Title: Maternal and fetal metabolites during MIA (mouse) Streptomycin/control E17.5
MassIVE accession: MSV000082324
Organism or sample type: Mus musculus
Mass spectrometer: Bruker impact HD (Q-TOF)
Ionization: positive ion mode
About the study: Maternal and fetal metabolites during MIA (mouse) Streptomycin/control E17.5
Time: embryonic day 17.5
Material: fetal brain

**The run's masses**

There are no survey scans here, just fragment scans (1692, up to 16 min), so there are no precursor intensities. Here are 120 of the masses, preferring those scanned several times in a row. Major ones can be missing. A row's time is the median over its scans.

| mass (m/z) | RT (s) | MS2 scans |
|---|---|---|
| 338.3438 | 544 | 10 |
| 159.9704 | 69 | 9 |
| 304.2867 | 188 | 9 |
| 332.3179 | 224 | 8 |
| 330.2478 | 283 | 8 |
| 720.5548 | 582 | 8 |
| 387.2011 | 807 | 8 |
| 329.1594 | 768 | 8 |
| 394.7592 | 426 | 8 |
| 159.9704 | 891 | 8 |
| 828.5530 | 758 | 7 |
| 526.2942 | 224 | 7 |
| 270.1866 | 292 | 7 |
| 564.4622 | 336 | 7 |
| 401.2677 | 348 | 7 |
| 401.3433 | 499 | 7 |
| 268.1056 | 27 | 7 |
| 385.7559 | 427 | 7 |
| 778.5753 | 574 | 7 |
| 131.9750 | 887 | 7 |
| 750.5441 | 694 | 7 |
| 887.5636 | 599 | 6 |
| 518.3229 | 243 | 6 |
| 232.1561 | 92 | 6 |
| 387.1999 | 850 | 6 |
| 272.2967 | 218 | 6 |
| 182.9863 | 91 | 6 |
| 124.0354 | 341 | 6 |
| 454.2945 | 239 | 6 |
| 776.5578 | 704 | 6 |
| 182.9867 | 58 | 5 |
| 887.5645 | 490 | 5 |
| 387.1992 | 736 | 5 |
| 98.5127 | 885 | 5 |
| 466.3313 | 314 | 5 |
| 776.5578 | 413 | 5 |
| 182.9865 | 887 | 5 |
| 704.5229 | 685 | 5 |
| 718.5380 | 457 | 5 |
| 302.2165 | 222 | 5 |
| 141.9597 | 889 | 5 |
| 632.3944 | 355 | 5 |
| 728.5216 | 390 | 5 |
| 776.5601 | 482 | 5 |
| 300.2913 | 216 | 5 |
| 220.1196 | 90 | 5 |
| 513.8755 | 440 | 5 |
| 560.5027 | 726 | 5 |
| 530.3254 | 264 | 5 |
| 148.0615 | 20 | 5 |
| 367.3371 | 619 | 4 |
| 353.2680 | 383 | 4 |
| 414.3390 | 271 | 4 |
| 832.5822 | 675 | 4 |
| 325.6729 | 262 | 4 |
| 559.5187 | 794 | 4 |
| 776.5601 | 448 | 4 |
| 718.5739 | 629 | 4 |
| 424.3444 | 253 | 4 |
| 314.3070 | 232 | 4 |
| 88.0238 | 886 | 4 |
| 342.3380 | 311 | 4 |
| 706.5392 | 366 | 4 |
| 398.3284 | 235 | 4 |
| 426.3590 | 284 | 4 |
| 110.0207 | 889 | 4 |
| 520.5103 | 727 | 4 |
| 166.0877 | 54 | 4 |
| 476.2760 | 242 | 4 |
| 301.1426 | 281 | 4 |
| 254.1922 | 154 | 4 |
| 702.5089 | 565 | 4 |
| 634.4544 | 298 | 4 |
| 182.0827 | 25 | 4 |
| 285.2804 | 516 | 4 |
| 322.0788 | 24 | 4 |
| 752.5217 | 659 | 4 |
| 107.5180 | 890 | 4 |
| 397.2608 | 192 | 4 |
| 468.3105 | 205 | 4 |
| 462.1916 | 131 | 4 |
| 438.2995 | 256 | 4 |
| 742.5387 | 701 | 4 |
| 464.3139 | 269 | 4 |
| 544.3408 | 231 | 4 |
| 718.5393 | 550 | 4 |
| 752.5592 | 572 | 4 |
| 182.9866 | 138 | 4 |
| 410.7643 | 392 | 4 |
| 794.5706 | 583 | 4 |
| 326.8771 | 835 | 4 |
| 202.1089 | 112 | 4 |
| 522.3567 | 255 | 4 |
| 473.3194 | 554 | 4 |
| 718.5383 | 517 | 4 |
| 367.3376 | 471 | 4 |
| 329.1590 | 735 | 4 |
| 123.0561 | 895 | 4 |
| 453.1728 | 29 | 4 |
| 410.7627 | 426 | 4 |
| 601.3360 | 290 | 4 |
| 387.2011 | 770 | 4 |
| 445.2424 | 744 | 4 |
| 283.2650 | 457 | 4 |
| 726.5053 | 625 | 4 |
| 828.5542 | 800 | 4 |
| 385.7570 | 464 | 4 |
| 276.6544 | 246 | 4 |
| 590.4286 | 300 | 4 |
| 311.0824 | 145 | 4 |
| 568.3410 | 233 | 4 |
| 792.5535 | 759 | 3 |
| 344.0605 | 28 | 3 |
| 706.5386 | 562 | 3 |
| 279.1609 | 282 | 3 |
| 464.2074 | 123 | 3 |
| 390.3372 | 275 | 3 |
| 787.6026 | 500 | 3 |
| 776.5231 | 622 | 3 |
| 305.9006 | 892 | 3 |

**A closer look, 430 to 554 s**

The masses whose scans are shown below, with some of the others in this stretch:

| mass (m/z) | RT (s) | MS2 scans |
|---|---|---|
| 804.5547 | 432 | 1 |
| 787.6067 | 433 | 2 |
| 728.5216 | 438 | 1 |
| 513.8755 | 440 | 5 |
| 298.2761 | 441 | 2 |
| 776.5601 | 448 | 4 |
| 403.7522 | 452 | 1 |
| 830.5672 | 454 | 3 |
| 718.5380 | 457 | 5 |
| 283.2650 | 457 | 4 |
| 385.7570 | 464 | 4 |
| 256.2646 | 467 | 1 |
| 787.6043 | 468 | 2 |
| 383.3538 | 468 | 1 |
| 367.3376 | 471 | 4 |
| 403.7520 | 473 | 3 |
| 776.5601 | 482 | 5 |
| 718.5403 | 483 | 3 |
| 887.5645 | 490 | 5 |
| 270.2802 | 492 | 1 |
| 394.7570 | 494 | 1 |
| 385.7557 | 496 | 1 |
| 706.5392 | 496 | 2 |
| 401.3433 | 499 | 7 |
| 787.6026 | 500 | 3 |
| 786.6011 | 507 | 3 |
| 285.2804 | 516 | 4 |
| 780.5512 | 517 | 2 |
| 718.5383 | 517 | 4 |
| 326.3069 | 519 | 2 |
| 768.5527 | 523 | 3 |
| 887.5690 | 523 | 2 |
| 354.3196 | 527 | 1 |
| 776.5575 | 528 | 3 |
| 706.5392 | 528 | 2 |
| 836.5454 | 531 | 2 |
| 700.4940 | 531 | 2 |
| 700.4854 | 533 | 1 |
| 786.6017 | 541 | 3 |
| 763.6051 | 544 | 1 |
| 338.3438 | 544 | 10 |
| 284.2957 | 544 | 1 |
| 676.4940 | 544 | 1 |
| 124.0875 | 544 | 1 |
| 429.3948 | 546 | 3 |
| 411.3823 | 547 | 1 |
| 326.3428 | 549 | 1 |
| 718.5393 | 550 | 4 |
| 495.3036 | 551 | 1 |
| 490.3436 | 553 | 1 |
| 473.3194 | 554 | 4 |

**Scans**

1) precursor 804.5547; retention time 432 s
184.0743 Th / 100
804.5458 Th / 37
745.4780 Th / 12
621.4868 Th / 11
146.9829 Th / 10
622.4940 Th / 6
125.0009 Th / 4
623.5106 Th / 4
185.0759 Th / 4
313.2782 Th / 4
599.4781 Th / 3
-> Lipid PC 38:7 (C46H78NO8P, [M+H]+); chains and positions are not fixed. (p = 0.91).
Assigned peaks:
  745.4780 = C43H70O8P+ (C3H9N lost)
  184.0743 = C5H15NO4P+
  125.0009 = C2H6O4P+

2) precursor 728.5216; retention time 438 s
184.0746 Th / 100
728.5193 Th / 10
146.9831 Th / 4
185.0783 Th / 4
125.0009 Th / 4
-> Lipid PC 32:3 (C40H74NO8P, [M+H]+); chains and positions are not fixed. (p = 0.96).
Assigned peaks:
  728.5193 = precursor
  146.9831 = C4H4O4P+

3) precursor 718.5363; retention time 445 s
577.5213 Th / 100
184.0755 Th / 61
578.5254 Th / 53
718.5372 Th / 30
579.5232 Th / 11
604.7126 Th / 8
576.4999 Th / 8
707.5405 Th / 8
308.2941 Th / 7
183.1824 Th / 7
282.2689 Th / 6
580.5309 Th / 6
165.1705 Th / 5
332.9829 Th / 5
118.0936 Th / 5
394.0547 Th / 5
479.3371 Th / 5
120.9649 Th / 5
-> Composition C39H77NO8P+; not identified further. (p = 0.98).
Assigned peaks:
  718.5372 = precursor
  578.5254 = C33H73NO4P+
  577.5213 = C37H69O4+
  576.4999 = C36H66NO4+
  308.2941 = C20H38NO+

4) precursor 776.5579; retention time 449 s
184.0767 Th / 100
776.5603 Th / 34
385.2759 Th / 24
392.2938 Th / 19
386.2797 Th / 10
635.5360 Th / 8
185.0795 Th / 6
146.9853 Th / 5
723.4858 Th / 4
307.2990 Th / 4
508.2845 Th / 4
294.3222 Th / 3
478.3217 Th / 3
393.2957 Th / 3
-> Composition C45H79NO7P+; not identified further. (p = 0.98). Class: Glycerophospholipids.
Assigned peaks:
  776.5603 = precursor
  184.0767 = C12H10NO+
  146.9853 = C4H4O4P+

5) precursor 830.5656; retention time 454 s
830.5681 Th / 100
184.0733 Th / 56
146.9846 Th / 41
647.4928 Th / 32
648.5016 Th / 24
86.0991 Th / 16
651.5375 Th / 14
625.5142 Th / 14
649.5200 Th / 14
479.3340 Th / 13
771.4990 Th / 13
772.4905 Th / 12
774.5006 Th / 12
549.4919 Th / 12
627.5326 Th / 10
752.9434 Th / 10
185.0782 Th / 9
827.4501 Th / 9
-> Tentative composition C46H82NNaO8P+. This scan alone may not settle the call. (p = 0.70).
Assigned peaks:
  830.5681 = precursor
  774.5006 = C42H74NNaO8P+ (C4H8 lost)
  772.4905 = C42H72NNaO8P+ (C4H10 lost)
  771.4990 = C43H73NaO8P+ (C3H9N lost)
  146.9846 = C4H4O4P+

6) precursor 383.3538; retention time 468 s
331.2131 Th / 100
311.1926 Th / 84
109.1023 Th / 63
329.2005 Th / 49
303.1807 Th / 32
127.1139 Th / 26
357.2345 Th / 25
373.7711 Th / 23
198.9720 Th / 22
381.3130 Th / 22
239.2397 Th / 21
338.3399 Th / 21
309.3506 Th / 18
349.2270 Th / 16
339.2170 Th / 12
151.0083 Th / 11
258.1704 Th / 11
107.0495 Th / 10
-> Low-mass fragments fit 127.1139 C8H15O+, 109.1023 C8H13+. Formula: undetermined. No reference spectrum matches.

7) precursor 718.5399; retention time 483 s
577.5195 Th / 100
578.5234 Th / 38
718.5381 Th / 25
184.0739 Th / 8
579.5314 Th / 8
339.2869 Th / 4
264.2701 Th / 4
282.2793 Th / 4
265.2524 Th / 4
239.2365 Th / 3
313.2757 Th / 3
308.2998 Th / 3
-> Composition C39H77NO8P+; not identified further. (p = 1.00).
Assigned peaks:
  718.5381 = precursor
  577.5195 = C37H69O4+
  282.2793 = C18H36NO+
  264.2701 = C18H34N+
  184.0739 = C5H15NO4P+

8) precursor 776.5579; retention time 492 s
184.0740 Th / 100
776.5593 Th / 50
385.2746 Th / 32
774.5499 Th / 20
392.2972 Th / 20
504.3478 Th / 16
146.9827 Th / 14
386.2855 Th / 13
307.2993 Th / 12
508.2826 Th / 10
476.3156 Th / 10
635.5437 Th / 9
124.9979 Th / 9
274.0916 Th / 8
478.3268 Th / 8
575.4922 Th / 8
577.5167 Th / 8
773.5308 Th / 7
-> Tentative composition C45H79NO7P+. (p = 0.75). Class: Glycerophospholipids.
Assigned peaks:
  776.5593 = precursor
  635.5437 = C43H71O3+
  508.2826 = C27H43NO6P+
  504.3478 = C26H51NO6P+
  478.3268 = C24H49NO6P+
  476.3156 = C24H47NO6P+
  307.2993 = C21H39O+
  184.0740 = C5H15NO4P+

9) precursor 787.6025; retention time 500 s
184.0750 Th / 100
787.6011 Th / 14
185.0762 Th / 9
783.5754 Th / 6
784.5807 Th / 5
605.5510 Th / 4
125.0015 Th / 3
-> Composition C44H85NO8P+; not identified further. (p = 0.94) Class: Glycerophospholipids. The selected precursor is its M+1 isotope peak.

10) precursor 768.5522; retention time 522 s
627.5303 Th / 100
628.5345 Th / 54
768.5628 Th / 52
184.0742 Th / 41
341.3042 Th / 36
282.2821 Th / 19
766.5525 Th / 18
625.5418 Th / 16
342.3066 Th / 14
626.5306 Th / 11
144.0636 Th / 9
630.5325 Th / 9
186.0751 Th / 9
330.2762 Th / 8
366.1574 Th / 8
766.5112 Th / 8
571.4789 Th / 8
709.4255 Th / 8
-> Tentative composition C43H79NO8P+. (p = 0.82).
Assigned peaks:
  768.5628 = precursor
  628.5345 = C40H70NO4+
  626.5306 = C37H73NO4P+
  571.4789 = C37H63O4+
  341.3042 = C21H41O3+
  282.2821 = C18H36NO+
  186.0751 = C8H12NO4+
  184.0742 = C5H15NO4P+

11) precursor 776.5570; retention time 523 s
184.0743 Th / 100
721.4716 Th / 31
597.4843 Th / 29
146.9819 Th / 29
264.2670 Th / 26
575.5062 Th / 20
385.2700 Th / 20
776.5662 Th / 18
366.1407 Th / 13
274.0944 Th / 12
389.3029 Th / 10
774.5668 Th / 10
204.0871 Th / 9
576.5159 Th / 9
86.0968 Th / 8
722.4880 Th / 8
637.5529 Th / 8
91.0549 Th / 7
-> Composition C45H79NO7P+; not identified further. This scan alone may not settle the call. (p = 0.90).
Assigned peaks:
  776.5662 = precursor
  575.5062 = C37H67O4+
  389.3029 = C25H41O3+
  264.2670 = C18H34N+
  184.0743 = C5H15NO4P+
  91.0549 = C7H7+
  86.0968 = C5H12N+

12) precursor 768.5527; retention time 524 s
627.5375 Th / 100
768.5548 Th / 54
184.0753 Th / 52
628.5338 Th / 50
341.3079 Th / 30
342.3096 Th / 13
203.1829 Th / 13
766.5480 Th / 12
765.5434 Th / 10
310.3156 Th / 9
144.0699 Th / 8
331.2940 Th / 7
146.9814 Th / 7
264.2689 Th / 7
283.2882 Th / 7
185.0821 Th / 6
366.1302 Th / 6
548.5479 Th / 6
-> Composition C43H79NO8P+; not identified further. (p = 0.90). Class: Glycerophospholipids.
Assigned peaks:
  628.5338 = C40H70NO4+
  627.5375 = C41H71O4+
  341.3079 = C21H41O3+
  264.2689 = C18H34N+
  185.0821 = C9H13O4+

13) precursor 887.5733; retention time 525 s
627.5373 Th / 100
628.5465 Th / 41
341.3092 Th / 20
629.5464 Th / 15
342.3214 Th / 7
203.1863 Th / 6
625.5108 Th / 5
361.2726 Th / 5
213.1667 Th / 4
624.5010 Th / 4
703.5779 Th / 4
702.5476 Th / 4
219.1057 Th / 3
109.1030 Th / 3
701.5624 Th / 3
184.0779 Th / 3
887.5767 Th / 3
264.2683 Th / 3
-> Likely formula C47H83O13P ([M+H]+, ion C47H84O13P+). (p = 0.92).
Assigned peaks:
  887.5767 = precursor
  627.5373 = C41H71O4+
  361.2726 = C23H37O3+
  341.3092 = C21H41O3+
  213.1667 = C16H21+

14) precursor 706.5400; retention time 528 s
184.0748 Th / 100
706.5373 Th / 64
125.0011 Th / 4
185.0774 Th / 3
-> Lipid: PC 30:0 (C38H76NO8P, [M+H]+). Sum composition; the individual chains are not resolved.

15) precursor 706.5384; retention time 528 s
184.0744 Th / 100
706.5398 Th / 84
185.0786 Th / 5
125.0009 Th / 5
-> Fragments are those of a phosphatidylcholine. Mass fits PC 30:0, C38H76NO8P, as [M+H]+.
Assigned peaks:
  706.5398 = precursor
  125.0009 = C2H6O4P+

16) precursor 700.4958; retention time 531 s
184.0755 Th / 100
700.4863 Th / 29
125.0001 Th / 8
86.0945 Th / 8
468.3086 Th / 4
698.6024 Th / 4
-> Fragments are those of a phosphatidylcholine. Mass fits PC 30:3, C38H70NO8P, as [M+H]+. Sum composition; the individual chains are not resolved.
Assigned peaks:
  700.4863 = precursor
  125.0001 = C2H6O4P+

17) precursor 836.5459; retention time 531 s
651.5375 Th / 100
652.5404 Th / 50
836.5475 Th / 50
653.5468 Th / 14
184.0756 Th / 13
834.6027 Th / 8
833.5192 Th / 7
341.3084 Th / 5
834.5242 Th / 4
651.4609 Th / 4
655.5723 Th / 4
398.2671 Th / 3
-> [M+H]+ of PS 40:6, C46H78NO10P (rule-based lipid annotation). Sum composition; the individual chains are not resolved.
Assigned peaks:
  836.5475 = precursor
  341.3084 = C21H41O3+

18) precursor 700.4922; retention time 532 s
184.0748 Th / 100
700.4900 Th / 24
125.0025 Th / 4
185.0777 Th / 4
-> PC 30:3, C38H70NO8P, [M+H]+; phosphatidylcholine by its class-specific fragments.

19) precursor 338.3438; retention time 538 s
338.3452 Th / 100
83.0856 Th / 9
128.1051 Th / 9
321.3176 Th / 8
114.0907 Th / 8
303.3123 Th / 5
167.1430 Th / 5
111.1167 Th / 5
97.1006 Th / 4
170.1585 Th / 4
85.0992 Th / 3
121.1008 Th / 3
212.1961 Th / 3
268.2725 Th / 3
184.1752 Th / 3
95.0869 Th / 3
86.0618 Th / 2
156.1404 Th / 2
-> Composition C22H44NO+; not identified further. (p = 0.92).
Assigned peaks:
  338.3452 = precursor
  321.3176 = C22H41O+ (NH3 lost)
  167.1430 = C11H19O+
  156.1404 = C9H18NO+
  121.1008 = C9H13+
  114.0907 = C6H12NO+
  111.1167 = C8H15+
  97.1006 = C7H13+
  95.0869 = C7H11+
  86.0618 = C4H8NO+
  83.0856 = C6H11+

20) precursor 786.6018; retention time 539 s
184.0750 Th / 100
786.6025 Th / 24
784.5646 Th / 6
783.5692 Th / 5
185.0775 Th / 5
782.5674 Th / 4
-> phosphatidylcholine; PC 36:2; C44H84NO8P; [M+H]+. Sum composition; the individual chains are not resolved.

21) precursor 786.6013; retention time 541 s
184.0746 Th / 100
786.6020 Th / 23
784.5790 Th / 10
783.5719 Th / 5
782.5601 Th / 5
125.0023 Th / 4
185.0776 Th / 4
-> Composition C44H85NO8P+; not identified further. (p = 1.00)

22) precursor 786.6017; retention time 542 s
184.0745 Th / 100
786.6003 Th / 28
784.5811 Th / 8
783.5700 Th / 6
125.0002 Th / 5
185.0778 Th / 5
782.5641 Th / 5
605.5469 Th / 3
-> [M+H]+ of PC 36:2, C44H84NO8P (rule-based lipid annotation).
Assigned peaks:
  786.6003 = precursor
  125.0002 = C2H6O4P+

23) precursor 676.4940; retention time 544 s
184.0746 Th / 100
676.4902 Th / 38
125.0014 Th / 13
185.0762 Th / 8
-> Lipid: PC 28:1 (C36H70NO8P, [M+H]+).
Assigned peaks:
  676.4902 = precursor
  125.0014 = C2H6O4P+

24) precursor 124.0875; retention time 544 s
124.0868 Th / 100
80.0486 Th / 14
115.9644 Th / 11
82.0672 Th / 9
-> Likely formula C6H9N3 ([M+H]+, ion C6H10N3+). (p = 0.98).
Ranked candidates for C6H9N3 [M+H]+:
  0.41 2-amino-4,6-dimethylpyrimidine, Cc1cc(C)nc(N)n1
  0.03 6,7-dimethyl-1H-1,2,4-triazepine, CC1=C(C)NN=CN=C1
  0.03 1-methyl-4-methylidenepyrimidin-2-amine, C=C1C=CN(C)C(N)=N1
  0.53 not listed
Assigned peaks:
  124.0868 = precursor
  82.0672 = C5H8N+ (CH2N2 lost)
  80.0486 = C5H6N+ (CH4N2 lost)

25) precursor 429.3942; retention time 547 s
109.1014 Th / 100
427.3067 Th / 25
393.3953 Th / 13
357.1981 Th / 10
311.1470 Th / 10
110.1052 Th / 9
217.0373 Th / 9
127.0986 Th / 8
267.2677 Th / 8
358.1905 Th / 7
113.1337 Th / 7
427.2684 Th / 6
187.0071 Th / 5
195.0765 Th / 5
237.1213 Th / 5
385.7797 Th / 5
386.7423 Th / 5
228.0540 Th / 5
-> Composition C26H53O4+; not identified further. This scan alone may not settle the call. (p = 0.94).
Assigned peaks:
  267.2677 = C18H35O+
  113.1337 = C8H17+
  109.1014 = C8H13+

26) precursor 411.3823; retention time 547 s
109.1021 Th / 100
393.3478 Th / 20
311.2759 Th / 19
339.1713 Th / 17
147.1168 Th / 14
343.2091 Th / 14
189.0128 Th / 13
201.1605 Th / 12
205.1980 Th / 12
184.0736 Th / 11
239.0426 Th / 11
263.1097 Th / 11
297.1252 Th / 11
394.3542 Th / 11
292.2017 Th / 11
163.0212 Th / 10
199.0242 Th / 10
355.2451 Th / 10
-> Tentative composition C26H51O3+. This scan alone may not settle the call. Some main peaks are unassigned, so the spectrum may be mixed.

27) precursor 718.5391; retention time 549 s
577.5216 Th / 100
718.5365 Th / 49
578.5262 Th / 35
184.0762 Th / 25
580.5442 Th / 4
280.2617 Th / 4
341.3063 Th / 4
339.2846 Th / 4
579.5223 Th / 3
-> Composition C39H77NO8P+; not identified further. (p = 1.00).
Assigned peaks:
  718.5365 = precursor
  577.5216 = C37H69O4+
  184.0762 = C12H10NO+

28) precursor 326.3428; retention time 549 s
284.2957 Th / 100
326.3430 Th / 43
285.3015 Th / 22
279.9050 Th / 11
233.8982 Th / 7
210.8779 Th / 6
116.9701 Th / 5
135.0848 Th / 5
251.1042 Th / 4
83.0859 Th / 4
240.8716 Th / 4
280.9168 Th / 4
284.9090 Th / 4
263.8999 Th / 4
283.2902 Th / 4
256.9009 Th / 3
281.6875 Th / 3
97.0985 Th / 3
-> Tentative composition C21H44NO+. (p = 0.67).
Assigned peaks:
  284.2957 = C18H38NO+ (C3H6 lost)
  83.0859 = C6H11+

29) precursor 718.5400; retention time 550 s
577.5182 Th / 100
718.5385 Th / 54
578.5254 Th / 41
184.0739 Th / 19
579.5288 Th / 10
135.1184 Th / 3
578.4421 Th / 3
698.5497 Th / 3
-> Composition C39H77NO8P+; not identified further. (p = 1.00).
Assigned peaks:
  718.5385 = precursor
  578.5254 = C33H73NO4P+
  577.5182 = C37H69O4+
  184.0739 = C5H15NO4P+

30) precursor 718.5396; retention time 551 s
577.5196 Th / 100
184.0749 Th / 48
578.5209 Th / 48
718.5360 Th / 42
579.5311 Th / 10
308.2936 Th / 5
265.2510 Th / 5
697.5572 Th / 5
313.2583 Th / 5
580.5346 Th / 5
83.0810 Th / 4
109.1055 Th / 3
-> Composition C39H77NO8P+; not identified further. (p = 1.00). Class: Glycerophospholipids.
Assigned peaks:
  718.5360 = precursor
  577.5196 = C37H69O4+
  308.2936 = C20H38NO+
  265.2510 = C18H33O+

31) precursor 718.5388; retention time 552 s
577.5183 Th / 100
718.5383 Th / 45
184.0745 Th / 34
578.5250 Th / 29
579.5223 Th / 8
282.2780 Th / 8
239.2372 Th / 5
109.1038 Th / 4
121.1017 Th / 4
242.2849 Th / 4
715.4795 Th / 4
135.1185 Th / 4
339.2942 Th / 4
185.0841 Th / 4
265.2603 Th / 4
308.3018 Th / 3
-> Composition C39H77NO8P+; not identified further. (p = 1.00).
Assigned peaks:
  718.5383 = precursor
  578.5250 = C33H73NO4P+
  577.5183 = C37H69O4+
  282.2780 = C18H36NO+
  242.2849 = C16H36N+
  239.2372 = C16H31O+
  135.1185 = C10H15+
  121.1017 = C9H13+

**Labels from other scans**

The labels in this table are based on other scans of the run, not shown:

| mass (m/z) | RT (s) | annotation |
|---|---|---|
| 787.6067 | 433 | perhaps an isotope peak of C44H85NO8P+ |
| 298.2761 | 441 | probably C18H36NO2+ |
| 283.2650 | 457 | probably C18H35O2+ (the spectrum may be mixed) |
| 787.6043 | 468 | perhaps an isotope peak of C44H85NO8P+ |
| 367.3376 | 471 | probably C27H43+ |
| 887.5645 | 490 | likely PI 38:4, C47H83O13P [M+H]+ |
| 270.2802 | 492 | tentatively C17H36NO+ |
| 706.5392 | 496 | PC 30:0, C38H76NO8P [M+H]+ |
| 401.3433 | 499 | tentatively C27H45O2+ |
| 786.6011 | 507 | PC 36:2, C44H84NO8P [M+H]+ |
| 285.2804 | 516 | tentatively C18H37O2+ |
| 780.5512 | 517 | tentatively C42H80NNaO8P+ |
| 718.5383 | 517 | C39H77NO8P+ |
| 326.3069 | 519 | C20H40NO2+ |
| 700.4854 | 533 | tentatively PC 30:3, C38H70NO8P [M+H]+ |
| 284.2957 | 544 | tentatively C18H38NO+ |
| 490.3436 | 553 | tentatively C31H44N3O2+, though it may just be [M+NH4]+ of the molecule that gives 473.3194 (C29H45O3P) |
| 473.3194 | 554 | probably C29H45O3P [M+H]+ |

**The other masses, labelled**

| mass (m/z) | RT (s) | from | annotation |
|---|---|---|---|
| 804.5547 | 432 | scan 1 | PC 38:7, C46H78NO8P [M+H]+ |
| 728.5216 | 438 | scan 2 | PC 32:3, C40H74NO8P [M+H]+ |
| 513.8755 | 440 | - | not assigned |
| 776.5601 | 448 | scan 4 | C45H79NO7P+ |
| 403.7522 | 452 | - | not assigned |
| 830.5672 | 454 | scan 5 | tentatively C46H82NNaO8P+ |
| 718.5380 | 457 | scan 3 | C39H77NO8P+ |
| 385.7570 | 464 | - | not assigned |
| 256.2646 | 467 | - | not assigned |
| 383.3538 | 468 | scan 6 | not assigned |
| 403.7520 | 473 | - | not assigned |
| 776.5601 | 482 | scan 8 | tentatively C45H79NO7P+ |
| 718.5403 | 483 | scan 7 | C39H77NO8P+ |
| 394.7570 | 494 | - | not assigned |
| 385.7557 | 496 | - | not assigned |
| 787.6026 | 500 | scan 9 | perhaps an isotope peak of C44H85NO8P+ |
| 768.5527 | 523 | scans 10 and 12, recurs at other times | tentatively C43H79NO8P+ (perhaps background, or a peak's tail) |
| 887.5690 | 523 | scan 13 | probably C47H83O13P [M+H]+ |
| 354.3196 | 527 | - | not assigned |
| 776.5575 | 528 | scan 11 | probably C45H79NO7P+ |
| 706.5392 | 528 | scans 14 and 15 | PC 30:0, C38H76NO8P [M+H]+ |
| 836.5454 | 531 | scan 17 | PS 40:6, C46H78NO10P [M+H]+ |
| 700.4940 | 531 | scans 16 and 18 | PC 30:3, C38H70NO8P [M+H]+ |
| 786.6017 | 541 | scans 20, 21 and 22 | PC 36:2, C44H84NO8P [M+H]+ |
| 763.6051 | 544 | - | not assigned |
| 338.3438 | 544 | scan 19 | C22H44NO+ |
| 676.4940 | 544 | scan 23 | PC 28:1, C36H70NO8P [M+H]+ |
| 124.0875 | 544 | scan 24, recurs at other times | probably C6H9N3 [M+H]+ (perhaps background, or a peak's tail) |
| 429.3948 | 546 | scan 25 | probably C26H53O4+ |
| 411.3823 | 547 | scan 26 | tentatively C26H51O3+ (the spectrum may be mixed) |
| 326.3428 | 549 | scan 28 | tentatively C21H44NO+ |
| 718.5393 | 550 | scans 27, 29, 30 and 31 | C39H77NO8P+ |
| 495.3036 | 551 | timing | probably [M+Na]+ of the molecule that gives 473.3194 (C29H45O3P) |

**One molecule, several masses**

- At 554 s, 2 masses probably come from one molecule, C29H45O3P: 473.3194 [M+H]+ and 495.3036 [M+Na]+.